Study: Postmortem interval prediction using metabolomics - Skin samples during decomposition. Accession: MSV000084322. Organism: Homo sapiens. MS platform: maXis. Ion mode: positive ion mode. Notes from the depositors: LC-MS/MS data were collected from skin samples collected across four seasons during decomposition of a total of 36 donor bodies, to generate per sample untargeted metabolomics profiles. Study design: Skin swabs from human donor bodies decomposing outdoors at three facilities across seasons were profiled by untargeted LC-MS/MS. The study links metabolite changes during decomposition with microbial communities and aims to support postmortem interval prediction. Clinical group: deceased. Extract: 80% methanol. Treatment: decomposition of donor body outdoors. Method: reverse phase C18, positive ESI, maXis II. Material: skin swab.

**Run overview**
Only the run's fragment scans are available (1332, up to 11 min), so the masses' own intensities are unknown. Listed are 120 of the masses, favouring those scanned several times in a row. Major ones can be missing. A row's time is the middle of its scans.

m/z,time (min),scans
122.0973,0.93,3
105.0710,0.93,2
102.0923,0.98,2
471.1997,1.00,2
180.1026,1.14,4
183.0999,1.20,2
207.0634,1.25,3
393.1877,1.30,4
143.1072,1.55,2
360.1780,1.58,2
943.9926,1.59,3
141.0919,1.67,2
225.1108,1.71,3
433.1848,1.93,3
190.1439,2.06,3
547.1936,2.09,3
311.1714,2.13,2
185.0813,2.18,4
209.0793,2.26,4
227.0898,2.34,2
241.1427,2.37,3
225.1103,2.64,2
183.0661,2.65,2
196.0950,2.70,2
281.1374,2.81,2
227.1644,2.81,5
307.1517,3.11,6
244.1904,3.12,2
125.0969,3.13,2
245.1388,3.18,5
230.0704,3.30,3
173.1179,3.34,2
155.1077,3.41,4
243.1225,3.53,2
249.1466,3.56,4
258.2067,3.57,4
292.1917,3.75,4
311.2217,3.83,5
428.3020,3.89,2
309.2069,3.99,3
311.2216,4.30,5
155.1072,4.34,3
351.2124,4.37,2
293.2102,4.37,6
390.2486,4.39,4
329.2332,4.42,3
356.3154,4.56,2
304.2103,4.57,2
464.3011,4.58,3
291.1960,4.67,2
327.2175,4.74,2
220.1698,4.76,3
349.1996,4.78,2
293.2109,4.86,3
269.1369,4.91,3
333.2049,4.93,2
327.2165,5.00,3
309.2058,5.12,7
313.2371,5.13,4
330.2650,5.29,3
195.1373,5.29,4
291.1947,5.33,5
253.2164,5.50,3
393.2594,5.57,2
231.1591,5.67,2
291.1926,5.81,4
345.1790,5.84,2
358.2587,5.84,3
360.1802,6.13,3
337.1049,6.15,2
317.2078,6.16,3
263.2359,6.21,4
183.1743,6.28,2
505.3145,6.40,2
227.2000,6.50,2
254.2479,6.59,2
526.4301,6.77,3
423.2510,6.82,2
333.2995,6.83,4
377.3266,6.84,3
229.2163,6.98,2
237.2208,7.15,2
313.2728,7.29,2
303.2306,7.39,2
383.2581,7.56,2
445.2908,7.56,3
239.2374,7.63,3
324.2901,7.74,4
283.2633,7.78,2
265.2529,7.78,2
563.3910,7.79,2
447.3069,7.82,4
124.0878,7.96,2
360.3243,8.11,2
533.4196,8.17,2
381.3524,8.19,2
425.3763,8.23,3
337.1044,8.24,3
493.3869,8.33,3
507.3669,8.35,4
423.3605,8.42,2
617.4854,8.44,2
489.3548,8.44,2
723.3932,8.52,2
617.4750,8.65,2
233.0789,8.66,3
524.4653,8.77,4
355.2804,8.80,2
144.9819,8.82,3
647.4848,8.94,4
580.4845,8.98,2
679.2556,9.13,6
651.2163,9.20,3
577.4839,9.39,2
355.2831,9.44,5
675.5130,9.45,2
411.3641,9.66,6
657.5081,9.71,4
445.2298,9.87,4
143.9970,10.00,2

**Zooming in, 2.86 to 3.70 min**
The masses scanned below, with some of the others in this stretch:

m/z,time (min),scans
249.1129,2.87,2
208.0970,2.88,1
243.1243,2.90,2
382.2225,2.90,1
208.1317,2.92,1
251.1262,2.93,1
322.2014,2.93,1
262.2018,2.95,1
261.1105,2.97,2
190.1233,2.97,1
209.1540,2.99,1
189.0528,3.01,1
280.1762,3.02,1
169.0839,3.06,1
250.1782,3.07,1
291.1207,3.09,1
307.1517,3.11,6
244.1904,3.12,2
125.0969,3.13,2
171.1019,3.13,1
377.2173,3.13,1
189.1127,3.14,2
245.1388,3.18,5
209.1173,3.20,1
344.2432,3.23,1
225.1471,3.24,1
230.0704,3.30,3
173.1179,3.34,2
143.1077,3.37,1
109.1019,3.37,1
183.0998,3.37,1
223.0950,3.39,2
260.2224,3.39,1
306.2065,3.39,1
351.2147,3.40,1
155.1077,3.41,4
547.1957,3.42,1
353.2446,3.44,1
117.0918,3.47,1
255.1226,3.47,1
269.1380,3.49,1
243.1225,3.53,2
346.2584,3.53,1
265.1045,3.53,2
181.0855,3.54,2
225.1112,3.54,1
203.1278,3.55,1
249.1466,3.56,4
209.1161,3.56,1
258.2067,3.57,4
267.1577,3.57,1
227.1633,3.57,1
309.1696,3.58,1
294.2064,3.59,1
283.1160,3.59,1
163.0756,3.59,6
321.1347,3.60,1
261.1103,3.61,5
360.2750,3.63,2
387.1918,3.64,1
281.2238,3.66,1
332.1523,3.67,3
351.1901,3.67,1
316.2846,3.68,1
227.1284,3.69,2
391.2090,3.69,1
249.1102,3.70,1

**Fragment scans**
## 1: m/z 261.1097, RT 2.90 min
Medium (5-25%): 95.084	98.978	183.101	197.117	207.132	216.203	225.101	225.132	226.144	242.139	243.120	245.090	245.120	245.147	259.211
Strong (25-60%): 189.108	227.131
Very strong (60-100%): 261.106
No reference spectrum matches. No confident formula. Neutral losses: HCl to 225.132.

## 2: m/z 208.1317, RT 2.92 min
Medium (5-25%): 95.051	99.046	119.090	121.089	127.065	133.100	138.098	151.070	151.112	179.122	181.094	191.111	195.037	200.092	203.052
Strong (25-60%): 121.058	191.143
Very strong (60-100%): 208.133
The ion is C12H18NO2+. A better scan would help confirm this. Some main peaks are unassigned, so the spectrum may be mixed.

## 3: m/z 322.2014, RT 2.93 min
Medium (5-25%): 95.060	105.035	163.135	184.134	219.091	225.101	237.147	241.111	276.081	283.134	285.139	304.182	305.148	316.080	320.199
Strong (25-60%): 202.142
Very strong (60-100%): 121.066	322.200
Tentative composition C18H28NO4+.

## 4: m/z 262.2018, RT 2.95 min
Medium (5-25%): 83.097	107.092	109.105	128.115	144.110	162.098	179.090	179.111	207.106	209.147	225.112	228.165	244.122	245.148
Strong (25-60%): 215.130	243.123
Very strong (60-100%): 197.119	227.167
The ion is C13H28NO4+. A better scan would help confirm this. Some main peaks are unassigned, so the spectrum may be mixed.

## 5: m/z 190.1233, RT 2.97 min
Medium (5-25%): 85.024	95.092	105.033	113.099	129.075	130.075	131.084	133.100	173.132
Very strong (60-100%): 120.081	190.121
Tentative composition C12H16NO+.
Structure candidates for C12H15NO [M+H]+, most likely first: 1,3,3-trimethyl-4-phenylazetidin-2-one, CN1C(=O)C(C)(C)C1c1ccccc1 20% | other 80%
Assigned peaks: 105.033: C7H5O+ loss of C5H11N | 120.081: C8H10N+ loss of C4H6O | 131.084: C10H11+ loss of C2H5NO | 133.100: C10H13+ loss of C2H3NO | 190.121: C12H16NO+ precursor

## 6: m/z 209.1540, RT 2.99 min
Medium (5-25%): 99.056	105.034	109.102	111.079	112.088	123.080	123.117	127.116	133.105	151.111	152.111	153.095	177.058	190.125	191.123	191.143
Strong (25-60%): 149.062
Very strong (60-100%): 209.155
Tentative composition C13H21O2+.

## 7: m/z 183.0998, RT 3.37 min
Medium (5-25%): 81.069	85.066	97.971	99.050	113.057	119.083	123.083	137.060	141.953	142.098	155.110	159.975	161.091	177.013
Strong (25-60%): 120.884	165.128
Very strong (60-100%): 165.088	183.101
The ion is C10H15O3+. A better scan would help confirm this.

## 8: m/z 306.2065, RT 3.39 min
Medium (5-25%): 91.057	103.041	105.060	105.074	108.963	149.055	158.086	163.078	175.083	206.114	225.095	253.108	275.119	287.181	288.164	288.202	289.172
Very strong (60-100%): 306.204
Tentative composition C18H28NO3+. A better scan would help confirm this. Some main peaks are unassigned, so the spectrum may be mixed.

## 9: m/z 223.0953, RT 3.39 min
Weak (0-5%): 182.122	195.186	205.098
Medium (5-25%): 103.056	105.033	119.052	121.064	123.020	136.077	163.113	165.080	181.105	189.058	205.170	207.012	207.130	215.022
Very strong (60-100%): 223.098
Tentative composition C12H15O4+. A better scan would help confirm this.

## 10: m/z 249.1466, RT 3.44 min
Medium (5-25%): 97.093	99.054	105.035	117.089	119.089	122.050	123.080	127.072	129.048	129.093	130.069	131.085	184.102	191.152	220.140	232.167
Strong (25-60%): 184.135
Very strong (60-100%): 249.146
Tentative composition C15H21O3+. A better scan would help confirm this.

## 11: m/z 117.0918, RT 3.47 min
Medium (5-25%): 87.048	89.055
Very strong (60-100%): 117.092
The ion is C6H13O2+. A better scan would help confirm this.

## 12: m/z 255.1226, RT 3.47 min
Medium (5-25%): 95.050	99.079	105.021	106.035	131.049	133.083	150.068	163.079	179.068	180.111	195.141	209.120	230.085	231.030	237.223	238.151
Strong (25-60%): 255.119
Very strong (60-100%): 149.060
Tentative composition C13H19O5+.
Structure candidates for C13H18O5 [M+H]+, most likely first: 2-[2-(2-hydroxyethoxy)ethoxy]ethyl benzoate, O=C(OCCOCCOCCO)c1ccccc1 13% | CCOC(=O)C(O)c1cc(C)c(C)c(O)c1OC 5% | CCOC(=O)C(O)c1cc(C)c(O)c(OC)c1C 4% | other 78%
Assigned peaks: 95.050: C6H7O+ loss of C7H12O4 | 99.079: C6H11O+ loss of C7H8O4 | 131.049: C9H7O+ | 149.060: C9H9O2+ loss of C4H10O3

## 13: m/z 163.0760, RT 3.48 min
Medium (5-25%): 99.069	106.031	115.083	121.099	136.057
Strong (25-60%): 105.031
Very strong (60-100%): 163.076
The ion is C10H11O2+. A better scan would help confirm this.

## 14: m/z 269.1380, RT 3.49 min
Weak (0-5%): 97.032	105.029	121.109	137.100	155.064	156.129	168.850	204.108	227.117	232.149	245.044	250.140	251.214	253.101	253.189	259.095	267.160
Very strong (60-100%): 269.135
Tentative composition C12H22NaO5+. This ion alone may not settle the call.

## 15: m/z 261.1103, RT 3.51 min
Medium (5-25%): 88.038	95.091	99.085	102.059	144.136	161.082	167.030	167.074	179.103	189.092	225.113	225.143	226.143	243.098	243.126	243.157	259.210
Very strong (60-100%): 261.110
Tentative composition C13H18NaO4+. This ion alone may not settle the call.

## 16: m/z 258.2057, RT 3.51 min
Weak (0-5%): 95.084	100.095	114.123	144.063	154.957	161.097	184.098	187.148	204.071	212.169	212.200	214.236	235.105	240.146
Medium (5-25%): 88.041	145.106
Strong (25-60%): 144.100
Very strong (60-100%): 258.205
Tentative composition C14H28NO3+.

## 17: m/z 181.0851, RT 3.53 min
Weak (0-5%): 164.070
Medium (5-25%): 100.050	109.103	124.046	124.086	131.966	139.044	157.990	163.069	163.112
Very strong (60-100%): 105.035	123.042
Tentative composition C10H13O3+.

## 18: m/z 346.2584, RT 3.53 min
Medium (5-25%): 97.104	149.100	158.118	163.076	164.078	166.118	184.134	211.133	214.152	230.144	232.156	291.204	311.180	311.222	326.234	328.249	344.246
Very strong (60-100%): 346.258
Tentative composition C18H36NO5+. A better scan would help confirm this.

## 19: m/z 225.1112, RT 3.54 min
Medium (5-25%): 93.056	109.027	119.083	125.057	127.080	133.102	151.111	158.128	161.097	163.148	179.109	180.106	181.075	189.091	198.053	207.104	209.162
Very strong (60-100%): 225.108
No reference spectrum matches. Ranked ion formulas (unconfirmed): C12H17O4+ 0.90. Top candidate: [M+H]+ of C12H16O4. Assuming C12H17O4+: peaks explained: 207.104 C12H15O3+, 189.091 C12H13O2+, 161.097 C11H13O+, 151.111 C10H15O+, 133.102 C10H13+, 109.027 C6H5O2+, 93.056 C3H9O3+. Neutral losses: 2 H2O to 189.091, CH2O2 + H2O to 161.097, C2H2O3 to 151.111.

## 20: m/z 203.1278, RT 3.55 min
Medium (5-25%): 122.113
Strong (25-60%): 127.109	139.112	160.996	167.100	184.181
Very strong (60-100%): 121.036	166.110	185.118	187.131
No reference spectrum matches. No confident formula. Neutral losses: H2O to 185.118, CH2O2 + H2O to 139.112.

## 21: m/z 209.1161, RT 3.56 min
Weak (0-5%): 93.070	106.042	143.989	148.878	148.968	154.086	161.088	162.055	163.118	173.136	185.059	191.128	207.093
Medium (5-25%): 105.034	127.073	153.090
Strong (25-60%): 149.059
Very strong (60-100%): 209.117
Likely formula C12H16O3 ([M+H]+, ion C12H17O3+).
Assigned peaks: 93.070: C7H9+ loss of C5H8O3 | 105.034: C7H5O+ loss of C5H12O2 | 149.059: C9H9O2+ loss of C3H8O | 153.090: C9H13O2+ loss of C3H4O | 209.117: C12H17O3+ precursor

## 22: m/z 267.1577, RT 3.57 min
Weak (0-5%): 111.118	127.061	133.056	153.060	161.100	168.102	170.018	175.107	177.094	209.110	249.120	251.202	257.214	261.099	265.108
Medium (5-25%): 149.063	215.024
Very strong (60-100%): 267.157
The ion is C15H23O4+. A better scan would help confirm this.

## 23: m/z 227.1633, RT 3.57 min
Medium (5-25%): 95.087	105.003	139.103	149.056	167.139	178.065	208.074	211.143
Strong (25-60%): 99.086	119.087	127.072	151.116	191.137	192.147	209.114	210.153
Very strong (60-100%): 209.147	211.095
Tentative composition C13H23O3+. A better scan would help confirm this. Some main peaks are unassigned, so the spectrum may be mixed.

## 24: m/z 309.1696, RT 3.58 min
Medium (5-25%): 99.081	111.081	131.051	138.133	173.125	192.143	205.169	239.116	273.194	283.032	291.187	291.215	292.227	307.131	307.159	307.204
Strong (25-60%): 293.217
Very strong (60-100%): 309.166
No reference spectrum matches. No confident formula. Neutral losses: HCl to 273.194.

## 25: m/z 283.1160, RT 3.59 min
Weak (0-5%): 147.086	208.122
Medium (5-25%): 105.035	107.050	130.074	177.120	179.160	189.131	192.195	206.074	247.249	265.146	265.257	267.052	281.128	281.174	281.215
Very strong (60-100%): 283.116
Tentative composition C12H20NaO6+. This ion alone may not settle the call.

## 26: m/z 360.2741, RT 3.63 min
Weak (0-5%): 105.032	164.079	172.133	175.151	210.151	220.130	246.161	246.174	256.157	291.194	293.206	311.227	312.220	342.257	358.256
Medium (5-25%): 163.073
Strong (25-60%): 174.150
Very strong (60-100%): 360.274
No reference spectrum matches. Ranked ion formulas (unconfirmed): C19H38NO5+ 0.30.

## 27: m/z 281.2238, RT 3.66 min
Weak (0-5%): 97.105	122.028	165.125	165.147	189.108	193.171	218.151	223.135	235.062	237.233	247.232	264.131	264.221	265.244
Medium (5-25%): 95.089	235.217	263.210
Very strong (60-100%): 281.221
Tentative composition C16H29N2O2+. A better scan would help confirm this.

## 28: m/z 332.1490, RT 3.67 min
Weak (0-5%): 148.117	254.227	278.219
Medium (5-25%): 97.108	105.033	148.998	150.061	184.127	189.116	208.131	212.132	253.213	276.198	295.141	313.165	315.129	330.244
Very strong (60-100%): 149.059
The ion is C18H22NO5+. A better scan would help confirm this.
Assigned peaks: 105.033: C7H5O+ | 149.059: C9H9O2+ loss of C9H13NO3

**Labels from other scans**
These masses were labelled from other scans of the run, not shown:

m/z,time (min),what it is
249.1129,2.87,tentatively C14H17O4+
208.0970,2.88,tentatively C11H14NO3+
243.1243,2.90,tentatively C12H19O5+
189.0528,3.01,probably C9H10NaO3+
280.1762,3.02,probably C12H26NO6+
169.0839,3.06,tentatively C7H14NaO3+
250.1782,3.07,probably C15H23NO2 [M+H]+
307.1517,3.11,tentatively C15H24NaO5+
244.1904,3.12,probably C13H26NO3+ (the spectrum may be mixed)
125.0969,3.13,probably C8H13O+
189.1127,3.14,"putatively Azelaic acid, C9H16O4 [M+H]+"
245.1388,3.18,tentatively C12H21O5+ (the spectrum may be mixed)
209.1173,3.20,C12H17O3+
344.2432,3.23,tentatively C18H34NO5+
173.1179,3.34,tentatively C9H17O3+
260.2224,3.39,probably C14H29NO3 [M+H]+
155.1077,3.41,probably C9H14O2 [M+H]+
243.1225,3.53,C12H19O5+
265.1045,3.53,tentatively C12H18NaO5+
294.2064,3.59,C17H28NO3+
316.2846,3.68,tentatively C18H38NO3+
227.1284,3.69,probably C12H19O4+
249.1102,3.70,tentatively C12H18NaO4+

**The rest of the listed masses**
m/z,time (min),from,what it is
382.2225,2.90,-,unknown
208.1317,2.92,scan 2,probably C12H18NO2+ (the spectrum may be mixed)
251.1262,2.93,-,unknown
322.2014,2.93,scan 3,tentatively C18H28NO4+
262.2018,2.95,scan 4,probably C13H28NO4+ (the spectrum may be mixed)
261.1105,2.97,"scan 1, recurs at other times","unknown (perhaps background, or a peak's tail)"
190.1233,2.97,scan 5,tentatively C12H16NO+
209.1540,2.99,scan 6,tentatively C13H21O2+
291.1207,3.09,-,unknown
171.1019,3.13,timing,probably [M+H-H2O]+ of the molecule that gives 189.1127 (putatively Azelaic acid)
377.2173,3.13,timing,probably [2M+H]+ of the molecule that gives 189.1127 (putatively Azelaic acid)
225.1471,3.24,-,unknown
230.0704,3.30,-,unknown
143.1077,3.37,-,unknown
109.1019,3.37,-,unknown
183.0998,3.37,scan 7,probably C10H15O3+
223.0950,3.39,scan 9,tentatively C12H15O4+
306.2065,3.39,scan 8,tentatively C18H28NO3+ (the spectrum may be mixed)
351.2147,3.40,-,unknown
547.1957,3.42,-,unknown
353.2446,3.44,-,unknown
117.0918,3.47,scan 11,probably C6H13O2+
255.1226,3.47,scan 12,tentatively C13H19O5+
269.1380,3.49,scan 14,tentatively C12H22NaO5+
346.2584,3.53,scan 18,tentatively C18H36NO5+
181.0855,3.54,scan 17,tentatively C10H13O3+
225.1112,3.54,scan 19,unknown
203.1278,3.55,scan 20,unknown
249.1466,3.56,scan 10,tentatively C15H21O3+
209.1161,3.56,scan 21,probably C12H16O3 [M+H]+
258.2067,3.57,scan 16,tentatively C14H28NO3+
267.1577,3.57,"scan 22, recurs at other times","probably C15H23O4+ (perhaps background, or a peak's tail)"
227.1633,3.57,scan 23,tentatively C13H23O3+ (the spectrum may be mixed)
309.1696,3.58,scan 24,unknown
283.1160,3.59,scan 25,tentatively C12H20NaO6+
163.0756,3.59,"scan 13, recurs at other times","probably C10H11O2+ (perhaps background, or a peak's tail)"
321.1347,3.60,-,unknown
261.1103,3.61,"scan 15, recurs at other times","tentatively C13H18NaO4+ (perhaps background, or a peak's tail)"
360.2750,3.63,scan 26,unknown
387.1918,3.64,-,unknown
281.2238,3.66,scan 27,tentatively C16H29N2O2+
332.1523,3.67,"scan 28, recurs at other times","probably C18H22NO5+ (perhaps background, or a peak's tail)"
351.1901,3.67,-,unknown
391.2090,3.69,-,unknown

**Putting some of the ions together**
- At 3.14 min, 3 masses probably come from one molecule, putatively Azelaic acid (C9H16O4): 189.1127 [M+H]+, 171.1019 [M+H-H2O]+ and 377.2173 [2M+H]+.